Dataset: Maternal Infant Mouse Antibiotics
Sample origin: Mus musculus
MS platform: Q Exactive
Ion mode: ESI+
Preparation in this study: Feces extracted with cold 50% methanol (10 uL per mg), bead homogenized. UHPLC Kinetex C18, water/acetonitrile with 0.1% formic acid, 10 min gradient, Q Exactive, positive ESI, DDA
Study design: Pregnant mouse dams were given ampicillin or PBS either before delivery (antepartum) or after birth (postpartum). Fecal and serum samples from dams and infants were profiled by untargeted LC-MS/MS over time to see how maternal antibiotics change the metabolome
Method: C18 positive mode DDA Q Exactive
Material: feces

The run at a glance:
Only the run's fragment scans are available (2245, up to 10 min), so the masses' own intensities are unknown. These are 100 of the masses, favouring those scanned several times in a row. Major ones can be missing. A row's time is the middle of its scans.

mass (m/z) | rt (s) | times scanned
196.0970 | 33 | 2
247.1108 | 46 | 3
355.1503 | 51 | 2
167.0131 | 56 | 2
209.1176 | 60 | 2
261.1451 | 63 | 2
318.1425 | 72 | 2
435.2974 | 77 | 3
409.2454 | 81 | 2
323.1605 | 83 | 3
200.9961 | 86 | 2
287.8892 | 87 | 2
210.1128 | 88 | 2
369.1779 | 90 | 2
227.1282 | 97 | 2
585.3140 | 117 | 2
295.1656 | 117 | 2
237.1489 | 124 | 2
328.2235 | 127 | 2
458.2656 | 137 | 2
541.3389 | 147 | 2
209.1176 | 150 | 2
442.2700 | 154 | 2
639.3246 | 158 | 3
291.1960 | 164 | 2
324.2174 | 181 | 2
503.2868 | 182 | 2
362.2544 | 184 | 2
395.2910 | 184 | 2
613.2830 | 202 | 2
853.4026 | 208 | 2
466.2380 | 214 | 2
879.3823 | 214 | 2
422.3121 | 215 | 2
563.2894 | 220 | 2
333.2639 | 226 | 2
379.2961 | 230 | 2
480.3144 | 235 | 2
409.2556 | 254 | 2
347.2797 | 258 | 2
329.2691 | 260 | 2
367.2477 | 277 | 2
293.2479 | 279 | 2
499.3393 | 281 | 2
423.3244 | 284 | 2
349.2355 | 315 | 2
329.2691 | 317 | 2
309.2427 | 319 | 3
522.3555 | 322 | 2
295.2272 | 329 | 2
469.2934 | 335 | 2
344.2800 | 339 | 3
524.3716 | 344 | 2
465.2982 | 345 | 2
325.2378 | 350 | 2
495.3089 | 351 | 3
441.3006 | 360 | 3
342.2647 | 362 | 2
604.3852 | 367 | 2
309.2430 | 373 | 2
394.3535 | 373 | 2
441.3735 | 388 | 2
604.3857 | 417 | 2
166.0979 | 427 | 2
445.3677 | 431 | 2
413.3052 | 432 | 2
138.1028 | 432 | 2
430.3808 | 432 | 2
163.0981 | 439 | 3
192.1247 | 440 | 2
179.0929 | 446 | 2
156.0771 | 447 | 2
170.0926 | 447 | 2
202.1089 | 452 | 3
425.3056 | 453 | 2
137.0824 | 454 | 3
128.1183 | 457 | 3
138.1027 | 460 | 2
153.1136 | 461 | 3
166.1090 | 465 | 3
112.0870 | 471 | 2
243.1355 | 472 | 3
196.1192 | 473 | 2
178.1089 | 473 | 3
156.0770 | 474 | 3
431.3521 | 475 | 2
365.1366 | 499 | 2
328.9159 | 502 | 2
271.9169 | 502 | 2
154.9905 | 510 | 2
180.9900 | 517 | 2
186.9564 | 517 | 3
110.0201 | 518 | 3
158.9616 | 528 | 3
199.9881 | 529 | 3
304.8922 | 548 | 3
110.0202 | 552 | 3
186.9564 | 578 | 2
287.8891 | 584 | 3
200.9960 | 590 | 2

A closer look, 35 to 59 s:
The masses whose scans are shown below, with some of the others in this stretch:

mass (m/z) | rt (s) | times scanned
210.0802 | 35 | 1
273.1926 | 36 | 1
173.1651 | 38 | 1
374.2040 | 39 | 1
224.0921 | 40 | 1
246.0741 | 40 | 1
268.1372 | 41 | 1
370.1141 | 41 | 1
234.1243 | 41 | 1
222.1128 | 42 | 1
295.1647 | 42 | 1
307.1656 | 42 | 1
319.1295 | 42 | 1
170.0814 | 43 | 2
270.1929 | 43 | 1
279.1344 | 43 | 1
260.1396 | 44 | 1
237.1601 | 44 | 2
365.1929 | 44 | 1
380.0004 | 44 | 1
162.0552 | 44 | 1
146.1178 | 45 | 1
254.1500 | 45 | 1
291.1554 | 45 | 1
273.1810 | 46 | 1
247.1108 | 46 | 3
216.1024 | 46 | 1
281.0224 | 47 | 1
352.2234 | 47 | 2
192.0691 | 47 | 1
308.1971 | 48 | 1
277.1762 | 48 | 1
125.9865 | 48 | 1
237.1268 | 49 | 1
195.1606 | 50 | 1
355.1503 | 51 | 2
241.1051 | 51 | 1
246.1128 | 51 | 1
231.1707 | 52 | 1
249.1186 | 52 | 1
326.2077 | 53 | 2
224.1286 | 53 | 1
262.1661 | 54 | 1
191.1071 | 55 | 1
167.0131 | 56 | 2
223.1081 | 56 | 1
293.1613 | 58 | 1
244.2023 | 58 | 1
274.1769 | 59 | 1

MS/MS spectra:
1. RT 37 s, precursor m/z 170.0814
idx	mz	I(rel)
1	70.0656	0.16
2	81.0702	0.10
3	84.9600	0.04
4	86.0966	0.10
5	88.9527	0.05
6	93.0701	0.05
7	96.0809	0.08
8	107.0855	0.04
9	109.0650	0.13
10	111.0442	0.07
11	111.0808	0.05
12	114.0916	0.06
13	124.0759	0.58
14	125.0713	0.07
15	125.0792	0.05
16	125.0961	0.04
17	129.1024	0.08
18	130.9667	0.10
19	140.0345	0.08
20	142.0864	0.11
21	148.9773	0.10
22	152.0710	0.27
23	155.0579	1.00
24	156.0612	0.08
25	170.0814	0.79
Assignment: Ion formula C8H12NO3+; adduct and structure open. Estimated probability 0.99.
Peak assignments:
  170.0814 C8H12NO3+ precursor
  155.0579 C7H9NO3+•
  152.0710 C8H10NO2+
  142.0864 C7H12NO2+
  140.0345 C6H6NO3+
  124.0759 C7H10NO+
  114.0916 C6H12NO+
  111.0808 C7H11O+
  111.0442 C6H7O2+
  109.0650 C7H9O+
  96.0809 C6H10N+
  93.0701 C7H9+
  86.0966 C5H12N+
  81.0702 C6H9+
  70.0656 C4H8N+

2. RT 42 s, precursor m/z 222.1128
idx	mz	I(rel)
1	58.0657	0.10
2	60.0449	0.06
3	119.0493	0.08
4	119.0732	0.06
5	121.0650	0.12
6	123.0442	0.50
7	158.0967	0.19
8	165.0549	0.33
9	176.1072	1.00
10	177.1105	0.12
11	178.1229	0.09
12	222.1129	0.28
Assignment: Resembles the [M+H]+ spectrum of a known compound (CC(O)CNC(Cc1ccc(O)cc1)C(=O)O, m/z 240.1230); the precursor differs by -H2O. Ion formula C12H16NO3+. Treat the relationship as a lead only.
Peak assignments:
  222.1129 C12H16NO3+ precursor
  176.1072 C11H14NO+
  165.0549 C9H9O3+
  158.0967 C11H12N+
  123.0442 C7H7O2+
  121.0650 C8H9O+
  119.0493 C8H7O+
  58.0657 C3H8N+

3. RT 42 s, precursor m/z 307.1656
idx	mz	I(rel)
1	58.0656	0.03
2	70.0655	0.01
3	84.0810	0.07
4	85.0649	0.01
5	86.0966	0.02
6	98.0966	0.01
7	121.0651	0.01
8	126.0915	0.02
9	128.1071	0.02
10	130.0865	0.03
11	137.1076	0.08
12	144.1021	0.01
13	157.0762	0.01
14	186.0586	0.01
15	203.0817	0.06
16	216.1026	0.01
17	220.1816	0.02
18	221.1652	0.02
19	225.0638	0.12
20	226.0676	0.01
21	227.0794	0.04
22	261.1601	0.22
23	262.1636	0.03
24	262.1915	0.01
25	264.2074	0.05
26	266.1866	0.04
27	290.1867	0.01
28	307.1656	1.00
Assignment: Ion formula C16H23N2O4+; adduct and structure open. Estimated probability 0.98.
Peak assignments:
  307.1656 C16H23N2O4+ precursor
  261.1601 C15H21N2O2+
  221.1652 C13H21N2O+
  216.1026 C13H14NO2+
  203.0817 C11H11N2O2+
  157.0762 C10H9N2+
  144.1021 C7H14NO2+
  137.1076 C8H13N2+
  130.0865 C6H12NO2+
  128.1071 C7H14NO+
  126.0915 C7H12NO+
  121.0651 C8H9O+
  98.0966 C6H12N+
  86.0966 C5H12N+
  85.0649 C5H9O+
  84.0810 C5H10N+
  70.0655 C4H8N+
  58.0656 C3H8N+

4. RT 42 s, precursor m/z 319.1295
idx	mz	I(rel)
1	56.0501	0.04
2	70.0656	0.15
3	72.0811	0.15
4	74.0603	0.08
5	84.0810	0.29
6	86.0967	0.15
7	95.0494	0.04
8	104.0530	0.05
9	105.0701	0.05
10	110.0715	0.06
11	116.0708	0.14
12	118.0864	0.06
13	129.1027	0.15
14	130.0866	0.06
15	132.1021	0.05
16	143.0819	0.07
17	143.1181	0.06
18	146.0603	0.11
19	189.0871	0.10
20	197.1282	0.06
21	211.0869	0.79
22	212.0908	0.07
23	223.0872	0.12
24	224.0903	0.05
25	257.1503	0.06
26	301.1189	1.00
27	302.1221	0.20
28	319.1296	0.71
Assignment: Likely formula C16H18N2O5 ([M+H]+, ion C16H19N2O5+). Estimated probability 0.77.
Chance of each structure for C16H18N2O5 [M+H]+:
  1-(9H-pyrido[3,4-b]indol-1-yl)pentane-1,2,3,4,5-pentol, OCC(O)C(O)C(O)C(O)c1nccc2c1[nH]c1ccccc12 (in silico) (0.11)
  OCc1cc2c([nH]c3ccccc32)c(C(O)C(O)C(O)CO)n1 (0.06)
  1-(1H-perimidin-2-yl)pentane-1,2,3,4,5-pentol, OCC(O)C(O)C(O)C(O)C1=Nc2cccc3cccc(c23)N1 (0.04)
  something else (0.79)
Peak assignments:
  319.1296 C16H19N2O5+ precursor
  301.1189 C16H17N2O4+
  223.0872 C14H11N2O+
  211.0869 C13H11N2O+
  189.0871 C7H13N2O4+
  146.0603 C9H8NO+
  143.0819 C6H11N2O2+
  132.1021 C6H14NO2+
  130.0866 C6H12NO2+
  129.1027 C6H13N2O+
  118.0864 C5H12NO2+
  116.0708 C5H10NO2+
  105.0701 C8H9+
  95.0494 C6H7O+
  86.0967 C5H12N+
  84.0810 C5H10N+
  74.0603 C3H8NO+
  72.0811 C4H10N+
  70.0656 C4H8N+
  56.0501 C3H6N+

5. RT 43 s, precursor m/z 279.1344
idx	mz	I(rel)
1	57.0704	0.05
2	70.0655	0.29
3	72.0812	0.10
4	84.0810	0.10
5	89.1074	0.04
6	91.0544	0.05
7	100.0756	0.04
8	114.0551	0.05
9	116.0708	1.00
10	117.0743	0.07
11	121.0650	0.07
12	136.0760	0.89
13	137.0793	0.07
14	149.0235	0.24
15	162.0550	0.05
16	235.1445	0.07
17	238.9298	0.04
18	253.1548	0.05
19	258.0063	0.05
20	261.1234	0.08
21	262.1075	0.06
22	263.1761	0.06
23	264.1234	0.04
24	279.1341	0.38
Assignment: Formula C14H18N2O4, ion [M+H]+. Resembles tyrosyl-proline (NC(Cc1ccc(O)cc1)C(=O)N1CCCC1C(=O)O) but not peak for peak; possibly an isomer.
Peak assignments:
  279.1341 C14H19N2O4+ precursor
  262.1075 C14H16NO4+
  149.0235 C8H5O3+
  136.0760 C8H10NO+
  121.0650 C8H9O+
  116.0708 C5H10NO2+
  114.0551 C5H8NO2+
  91.0544 C7H7+
  84.0810 C5H10N+
  72.0812 C4H10N+
  70.0655 C4H8N+

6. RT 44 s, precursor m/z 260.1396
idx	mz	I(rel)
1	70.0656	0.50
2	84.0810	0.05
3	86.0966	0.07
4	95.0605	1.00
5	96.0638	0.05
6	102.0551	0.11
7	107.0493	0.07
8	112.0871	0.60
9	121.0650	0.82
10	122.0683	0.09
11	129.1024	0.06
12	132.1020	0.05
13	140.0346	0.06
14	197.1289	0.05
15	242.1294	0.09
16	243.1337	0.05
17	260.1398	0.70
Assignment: Likely formula C14H17N3O2 ([M+H]+, ion C14H18N3O2+). Estimated probability 1.00.
Chance of each structure for C14H17N3O2 [M+H]+:
  O=C(CCc1ccccc1O)NCCc1cnc[nH]1 (0.19)
  something else (0.81)
Peak assignments:
  260.1398 C14H18N3O2+ precursor
  242.1294 C14H16N3O+
  132.1020 C6H14NO2+
  129.1024 C6H13N2O+
  121.0650 C8H9O+
  112.0871 C5H10N3+
  107.0493 C7H7O+
  102.0551 C4H8NO2+
  95.0605 C5H7N2+
  86.0966 C5H12N+
  84.0810 C5H10N+
  70.0656 C4H8N+

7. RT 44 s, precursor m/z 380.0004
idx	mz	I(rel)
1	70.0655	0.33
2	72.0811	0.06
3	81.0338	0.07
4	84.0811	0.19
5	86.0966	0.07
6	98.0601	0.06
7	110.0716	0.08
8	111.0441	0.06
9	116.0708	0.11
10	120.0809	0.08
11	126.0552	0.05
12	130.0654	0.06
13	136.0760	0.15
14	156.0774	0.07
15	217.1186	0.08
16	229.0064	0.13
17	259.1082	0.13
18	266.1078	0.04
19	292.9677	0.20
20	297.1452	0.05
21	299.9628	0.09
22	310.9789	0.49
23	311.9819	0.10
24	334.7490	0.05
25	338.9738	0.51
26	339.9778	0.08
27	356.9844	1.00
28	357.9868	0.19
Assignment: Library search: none. No confident formula. Low-mass fragments fit 156.0774 C6H10N3O2+, 136.0760 C8H10NO+, 130.0654 C9H8N+, 120.0809 C8H10N+, 116.0708 C5H10NO2+, 111.0441 C6H7O2+, 110.0716 C5H8N3+, 98.0601 C5H8NO+, 86.0966 C5H12N+, 84.0811 C5H10N+, 81.0338 C5H5O+, 72.0811 C4H10N+, 70.0655 C4H8N+. Often a marker: 84.0811 (lysine or pipecolate immonium), 70.0655 (proline immonium); isomers are possible.

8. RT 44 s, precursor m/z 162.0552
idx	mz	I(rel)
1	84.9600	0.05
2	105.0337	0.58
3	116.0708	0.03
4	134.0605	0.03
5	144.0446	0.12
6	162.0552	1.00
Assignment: Ion formula C9H8NO2+; adduct and structure open. Estimated probability 1.00.
Peak assignments:
  162.0552 C9H8NO2+ precursor
  144.0446 C9H6NO+
  134.0605 C8H8NO+
  105.0337 C7H5O+

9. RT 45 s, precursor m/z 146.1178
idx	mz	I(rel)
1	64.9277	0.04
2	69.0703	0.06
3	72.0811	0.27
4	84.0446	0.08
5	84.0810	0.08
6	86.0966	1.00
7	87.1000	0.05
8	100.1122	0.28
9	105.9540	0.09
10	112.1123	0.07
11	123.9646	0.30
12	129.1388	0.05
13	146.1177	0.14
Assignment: Ion formula C7H16NO2+; adduct and structure open. Estimated probability 1.00.
Peak assignments:
  146.1177 C7H16NO2+ precursor
  100.1122 C6H14N+
  86.0966 C5H12N+
  84.0810 C5H10N+
  84.0446 C4H6NO+
  72.0811 C4H10N+
  69.0703 C5H9+

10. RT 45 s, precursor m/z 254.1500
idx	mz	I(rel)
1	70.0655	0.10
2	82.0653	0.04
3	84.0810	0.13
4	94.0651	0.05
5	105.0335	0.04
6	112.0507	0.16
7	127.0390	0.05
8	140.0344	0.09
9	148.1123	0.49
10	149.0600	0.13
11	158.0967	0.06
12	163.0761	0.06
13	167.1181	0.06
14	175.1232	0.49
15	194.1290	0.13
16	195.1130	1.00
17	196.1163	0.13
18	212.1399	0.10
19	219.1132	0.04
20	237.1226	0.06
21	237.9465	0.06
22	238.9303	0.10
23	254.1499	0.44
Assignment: Tentative composition C12H20N3O3+. Estimated probability 0.72.
Peak assignments:
  254.1499 C12H20N3O3+ precursor
  219.1132 C12H15N2O2+
  212.1399 C10H18N3O2+
  195.1130 C10H15N2O2+
  194.1290 C10H16N3O+
  175.1232 C11H15N2+
  167.1181 C9H15N2O+
  163.0761 C10H11O2+
  158.0967 C11H12N+
  149.0600 C9H9O2+
  148.1123 C10H14N+
  140.0344 C6H6NO3+
  127.0390 C6H7O3+
  112.0507 C4H6N3O+
  105.0335 C7H5O+
  94.0651 C6H8N+
  84.0810 C5H10N+
  82.0653 C5H8N+
  70.0655 C4H8N+

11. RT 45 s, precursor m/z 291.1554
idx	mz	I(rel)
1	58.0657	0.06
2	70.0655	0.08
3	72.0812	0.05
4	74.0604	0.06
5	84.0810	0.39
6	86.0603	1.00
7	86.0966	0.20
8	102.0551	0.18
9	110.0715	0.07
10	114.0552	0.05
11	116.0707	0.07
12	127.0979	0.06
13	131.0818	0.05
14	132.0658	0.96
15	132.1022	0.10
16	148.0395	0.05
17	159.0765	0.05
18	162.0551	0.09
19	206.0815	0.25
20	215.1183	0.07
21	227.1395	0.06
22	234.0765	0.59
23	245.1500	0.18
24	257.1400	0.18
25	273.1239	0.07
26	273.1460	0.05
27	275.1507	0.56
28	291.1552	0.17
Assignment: Likely formula C12H22N2O6 ([M+H]+, ion C12H23N2O6+). Estimated probability 1.00.
Peak assignments:
  291.1552 C12H23N2O6+ precursor
  245.1500 C11H21N2O4+
  227.1395 C11H19N2O3+
  206.0815 C11H12NO3+
  162.0551 C9H8NO2+
  159.0765 C6H11N2O3+
  148.0395 C8H6NO2+
  132.1022 C6H14NO2+
  132.0658 C5H10NO3+
  131.0818 C5H11N2O2+
  116.0707 C5H10NO2+
  114.0552 C5H8NO2+
  102.0551 C4H8NO2+
  86.0966 C5H12N+
  86.0603 C4H8NO+
  84.0810 C5H10N+
  74.0604 C3H8NO+
  72.0812 C4H10N+
  70.0655 C4H8N+
  58.0657 C3H8N+

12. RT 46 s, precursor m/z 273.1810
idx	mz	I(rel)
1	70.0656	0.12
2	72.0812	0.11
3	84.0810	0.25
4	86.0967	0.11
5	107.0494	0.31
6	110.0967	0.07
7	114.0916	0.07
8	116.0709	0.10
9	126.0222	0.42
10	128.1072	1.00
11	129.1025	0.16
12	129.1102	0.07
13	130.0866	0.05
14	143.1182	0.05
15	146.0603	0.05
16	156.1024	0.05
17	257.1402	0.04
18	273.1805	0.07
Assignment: Likely formula C13H24N2O4 ([M+H]+, ion C13H25N2O4+). Estimated probability 0.97. Likely class: Carboxylic acids and derivatives.
Peak assignments:
  273.1805 C13H25N2O4+ precursor
  156.1024 C8H14NO2+
  146.0603 C9H8NO+
  143.1182 C7H15N2O+
  130.0866 C6H12NO2+
  129.1025 C6H13N2O+
  128.1072 C7H14NO+
  116.0709 C5H10NO2+
  114.0916 C6H12NO+
  110.0967 C7H12N+
  107.0494 C7H7O+
  86.0967 C5H12N+
  84.0810 C5H10N+
  72.0812 C4H10N+
  70.0656 C4H8N+

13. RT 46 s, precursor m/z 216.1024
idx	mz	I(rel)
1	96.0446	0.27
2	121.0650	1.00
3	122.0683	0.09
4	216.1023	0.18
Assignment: Likely formula C13H13NO2 ([M+H]+, ion C13H14NO2+). Estimated probability 0.80.
Peak assignments:
  216.1023 C13H14NO2+ precursor
  121.0650 C8H9O+
  96.0446 C5H6NO+

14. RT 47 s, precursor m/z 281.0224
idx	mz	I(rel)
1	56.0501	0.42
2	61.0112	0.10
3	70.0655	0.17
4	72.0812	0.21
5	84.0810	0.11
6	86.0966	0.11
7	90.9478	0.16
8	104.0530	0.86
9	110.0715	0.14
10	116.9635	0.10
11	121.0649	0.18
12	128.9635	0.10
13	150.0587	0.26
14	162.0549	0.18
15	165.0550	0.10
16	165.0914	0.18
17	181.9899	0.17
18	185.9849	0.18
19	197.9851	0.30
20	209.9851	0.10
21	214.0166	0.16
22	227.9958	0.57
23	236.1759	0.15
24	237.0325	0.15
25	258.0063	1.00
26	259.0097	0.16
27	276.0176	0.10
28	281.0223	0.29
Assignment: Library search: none. No confident formula. Mass differences fit CO2 to 237.0325. Low-mass fragments fit 121.0649 C8H9O+, 72.0812 C4H10N+, 70.0655 C4H8N+, 56.0501 C3H6N+. Often a marker: 70.0655 (proline immonium); isomers are possible.

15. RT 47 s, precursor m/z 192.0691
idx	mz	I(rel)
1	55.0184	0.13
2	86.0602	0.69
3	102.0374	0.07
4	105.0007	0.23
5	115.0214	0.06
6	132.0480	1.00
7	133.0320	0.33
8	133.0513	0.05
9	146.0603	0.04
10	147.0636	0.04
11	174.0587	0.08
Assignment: Ion formula C7H14NO3S+; adduct and structure open. Estimated probability 0.99.
Peak assignments:
  174.0587 C7H12NO2S+
  133.0320 C5H9O2S+
  132.0480 C5H10NOS+
  115.0214 C5H7OS+
  105.0007 C3H5O2S+
  102.0374 C4H8NS+
  86.0602 C4H8NO+
  55.0184 C3H3O+

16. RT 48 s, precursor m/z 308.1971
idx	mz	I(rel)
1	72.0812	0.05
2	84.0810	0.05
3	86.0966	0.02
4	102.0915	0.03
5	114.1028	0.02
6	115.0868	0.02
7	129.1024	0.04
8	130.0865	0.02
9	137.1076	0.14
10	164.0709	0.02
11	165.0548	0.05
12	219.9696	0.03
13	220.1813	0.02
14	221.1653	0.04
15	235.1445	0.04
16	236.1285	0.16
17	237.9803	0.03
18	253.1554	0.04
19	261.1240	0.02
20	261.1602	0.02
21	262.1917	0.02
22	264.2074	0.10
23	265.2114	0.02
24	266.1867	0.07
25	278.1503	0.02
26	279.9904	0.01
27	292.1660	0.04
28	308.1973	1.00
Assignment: Likely formula C16H25N3O3 ([M+H]+, ion C16H26N3O3+). Estimated probability 0.70.
Peak assignments:
  308.1973 C16H26N3O3+ precursor
  292.1660 C15H22N3O3+
  278.1503 C14H20N3O3+
  266.1867 C14H24N3O2+
  264.2074 C15H26N3O+
  262.1917 C15H24N3O+
  261.1602 C15H21N2O2+
  253.1554 C13H21N2O3+
  236.1285 C13H18NO3+
  235.1445 C13H19N2O2+
  221.1653 C13H21N2O+
  220.1813 C13H22N3+
  165.0548 C9H9O3+
  164.0709 C9H10NO2+
  137.1076 C8H13N2+
  130.0865 C6H12NO2+
  129.1024 C6H13N2O+
  115.0868 C5H11N2O+
  114.1028 C5H12N3+
  102.0915 C5H12NO+
  86.0966 C5H12N+
  84.0810 C5H10N+
  72.0812 C4H10N+

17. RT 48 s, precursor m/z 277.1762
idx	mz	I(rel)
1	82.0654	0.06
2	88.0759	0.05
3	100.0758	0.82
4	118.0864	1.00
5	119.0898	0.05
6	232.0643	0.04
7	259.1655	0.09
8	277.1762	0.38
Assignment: Likely formula C12H24N2O5 ([M+H]+, ion C12H25N2O5+). Estimated probability 1.00.
Peak assignments:
  277.1762 C12H25N2O5+ precursor
  259.1655 C12H23N2O4+
  118.0864 C5H12NO2+
  100.0758 C5H10NO+
  88.0759 C4H10NO+
  82.0654 C5H8N+

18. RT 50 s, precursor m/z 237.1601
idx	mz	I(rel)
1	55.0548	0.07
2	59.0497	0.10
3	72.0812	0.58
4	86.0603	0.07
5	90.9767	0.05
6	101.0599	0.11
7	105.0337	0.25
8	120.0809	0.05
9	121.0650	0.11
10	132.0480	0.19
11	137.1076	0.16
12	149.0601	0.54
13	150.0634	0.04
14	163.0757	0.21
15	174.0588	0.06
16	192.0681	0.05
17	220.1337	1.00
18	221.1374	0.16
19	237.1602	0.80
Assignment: Likely formula C13H20N2O2 ([M+H]+, ion C13H21N2O2+). Estimated probability 0.93.
Chance of each structure for C13H20N2O2 [M+H]+:
  N-(4-aminobutyl)-3-(4-hydroxyphenyl)propanimidic acid, NCCCCNC(=O)CCc1ccc(O)cc1 (0.52)
  N-(4-aminobutyl)-3-(2-hydroxyphenyl)propanamide, NCCCCNC(=O)CCc1ccccc1O (0.09)
  something else (0.39)
Peak assignments:
  237.1602 C13H21N2O2+ precursor
  220.1337 C13H18NO2+
  163.0757 C10H11O2+
  149.0601 C9H9O2+
  137.1076 C8H13N2+
  121.0650 C8H9O+
  120.0809 C8H10N+
  105.0337 C7H5O+
  101.0599 C5H9O2+
  86.0603 C4H8NO+
  72.0812 C4H10N+
  59.0497 C3H7O+
  55.0548 C4H7+

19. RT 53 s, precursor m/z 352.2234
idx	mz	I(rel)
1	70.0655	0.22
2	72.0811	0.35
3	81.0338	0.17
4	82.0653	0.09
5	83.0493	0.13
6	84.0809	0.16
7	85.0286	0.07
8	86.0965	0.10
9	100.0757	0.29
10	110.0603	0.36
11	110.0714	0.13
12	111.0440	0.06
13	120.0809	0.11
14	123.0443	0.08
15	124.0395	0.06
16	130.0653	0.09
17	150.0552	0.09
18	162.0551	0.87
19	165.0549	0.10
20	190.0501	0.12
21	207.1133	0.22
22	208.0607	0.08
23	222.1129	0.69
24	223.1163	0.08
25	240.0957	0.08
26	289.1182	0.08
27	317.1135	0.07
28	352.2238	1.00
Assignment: Likely formula C18H29N3O4 ([M+H]+, ion C18H30N3O4+). This scan alone may not settle the call. Estimated probability 0.81.
Chance of each structure for C18H29N3O4 [M+H]+:
  CC(=O)NCCCNCCCCNC(=O)CCc1ccc(O)c(O)c1 (in silico) (0.15)
  something else (0.85)
Peak assignments:
  352.2238 C18H30N3O4+ precursor
  222.1129 C12H16NO3+
  208.0607 C10H10NO4+
  207.1133 C11H15N2O2+
  190.0501 C10H8NO3+
  165.0549 C9H9O3+
  162.0551 C9H8NO2+
  150.0552 C8H8NO2+
  130.0653 C9H8N+
  124.0395 C6H6NO2+
  123.0443 C7H7O2+
  120.0809 C8H10N+
  111.0440 C6H7O2+
  110.0714 C5H8N3+
  110.0603 C6H8NO+
  100.0757 C5H10NO+
  86.0965 C5H12N+
  85.0286 C4H5O2+
  84.0809 C5H10N+
  83.0493 C5H7O+
  82.0653 C5H8N+
  81.0338 C5H5O+
  72.0811 C4H10N+
  70.0655 C4H8N+

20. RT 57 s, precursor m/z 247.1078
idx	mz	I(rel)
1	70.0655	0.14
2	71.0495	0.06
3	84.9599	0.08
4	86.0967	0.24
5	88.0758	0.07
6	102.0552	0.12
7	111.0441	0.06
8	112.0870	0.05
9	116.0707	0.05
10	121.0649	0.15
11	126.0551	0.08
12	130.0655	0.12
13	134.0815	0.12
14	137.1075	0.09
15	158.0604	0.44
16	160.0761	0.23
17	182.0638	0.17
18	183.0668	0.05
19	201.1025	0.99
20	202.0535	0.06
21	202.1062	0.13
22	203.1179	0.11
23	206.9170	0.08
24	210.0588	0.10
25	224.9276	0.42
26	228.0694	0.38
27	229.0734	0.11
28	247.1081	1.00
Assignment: Likely formula C13H14N2O3 ([M+H]+, ion C13H15N2O3+). Estimated probability 0.76.
Peak assignments:
  247.1081 C13H15N2O3+ precursor
  203.1179 C12H15N2O+
  201.1025 C12H13N2O+
  160.0761 C10H10NO+
  158.0604 C10H8NO+
  130.0655 C9H8N+
  126.0551 C6H8NO2+
  121.0649 C8H9O+
  116.0707 C5H10NO2+
  111.0441 C6H7O2+
  102.0552 C4H8NO2+
  88.0758 C4H10NO+
  71.0495 C4H7O+
  70.0655 C4H8N+

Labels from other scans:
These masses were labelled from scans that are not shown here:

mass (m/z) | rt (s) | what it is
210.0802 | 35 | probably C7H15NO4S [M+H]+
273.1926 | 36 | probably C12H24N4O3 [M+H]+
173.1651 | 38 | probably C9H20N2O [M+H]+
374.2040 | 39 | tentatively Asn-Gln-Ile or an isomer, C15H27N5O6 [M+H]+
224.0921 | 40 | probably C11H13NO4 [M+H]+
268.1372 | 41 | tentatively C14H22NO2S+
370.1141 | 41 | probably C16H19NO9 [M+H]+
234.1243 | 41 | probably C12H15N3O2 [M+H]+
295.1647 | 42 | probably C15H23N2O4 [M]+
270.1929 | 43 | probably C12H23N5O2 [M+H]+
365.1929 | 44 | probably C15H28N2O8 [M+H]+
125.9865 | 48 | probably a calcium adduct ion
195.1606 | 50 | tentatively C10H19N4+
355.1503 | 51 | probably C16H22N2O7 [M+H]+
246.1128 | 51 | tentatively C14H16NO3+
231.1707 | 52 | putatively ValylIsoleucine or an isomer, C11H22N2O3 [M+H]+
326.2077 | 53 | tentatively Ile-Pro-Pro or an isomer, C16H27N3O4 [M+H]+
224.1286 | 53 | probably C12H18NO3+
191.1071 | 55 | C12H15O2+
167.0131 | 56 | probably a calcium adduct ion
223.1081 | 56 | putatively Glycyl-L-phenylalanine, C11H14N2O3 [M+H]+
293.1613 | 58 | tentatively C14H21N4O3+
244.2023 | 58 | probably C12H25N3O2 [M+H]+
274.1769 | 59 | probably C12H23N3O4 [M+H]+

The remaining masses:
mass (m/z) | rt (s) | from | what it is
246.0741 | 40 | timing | probably [M+Na]+ of the molecule that gives 224.0921 (C11H13NO4)
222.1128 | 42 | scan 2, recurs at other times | C12H16NO3+ (perhaps background, or a peak's tail)
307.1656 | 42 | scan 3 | C16H23N2O4+
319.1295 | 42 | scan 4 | probably C16H18N2O5 [M+H]+
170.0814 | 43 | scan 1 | C8H12NO3+
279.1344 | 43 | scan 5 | tentatively tyrosyl-proline or an isomer, C14H18N2O4 [M+H]+
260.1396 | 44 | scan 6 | probably C14H17N3O2 [M+H]+
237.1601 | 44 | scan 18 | probably C13H20N2O2 [M+H]+
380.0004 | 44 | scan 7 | unassigned
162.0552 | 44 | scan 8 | C9H8NO2+
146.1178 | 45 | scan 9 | C7H16NO2+
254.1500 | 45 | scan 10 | tentatively C12H20N3O3+
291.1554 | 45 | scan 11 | probably C12H22N2O6 [M+H]+
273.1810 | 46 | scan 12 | probably C13H24N2O4 [M+H]+
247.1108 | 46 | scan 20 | probably C13H14N2O3 [M+H]+
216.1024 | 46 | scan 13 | probably C13H13NO2 [M+H]+
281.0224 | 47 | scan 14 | unassigned
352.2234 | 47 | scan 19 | probably C18H29N3O4 [M+H]+
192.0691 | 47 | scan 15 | C7H14NO3S+
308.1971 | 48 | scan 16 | probably C16H25N3O3 [M+H]+
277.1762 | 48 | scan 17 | probably C12H24N2O5 [M+H]+
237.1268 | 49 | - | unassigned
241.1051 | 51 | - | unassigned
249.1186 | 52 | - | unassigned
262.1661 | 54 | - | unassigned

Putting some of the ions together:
- At 40 s, 2 masses probably come from one molecule, C11H13NO4: 224.0921 [M+H]+ and 246.0741 [M+Na]+.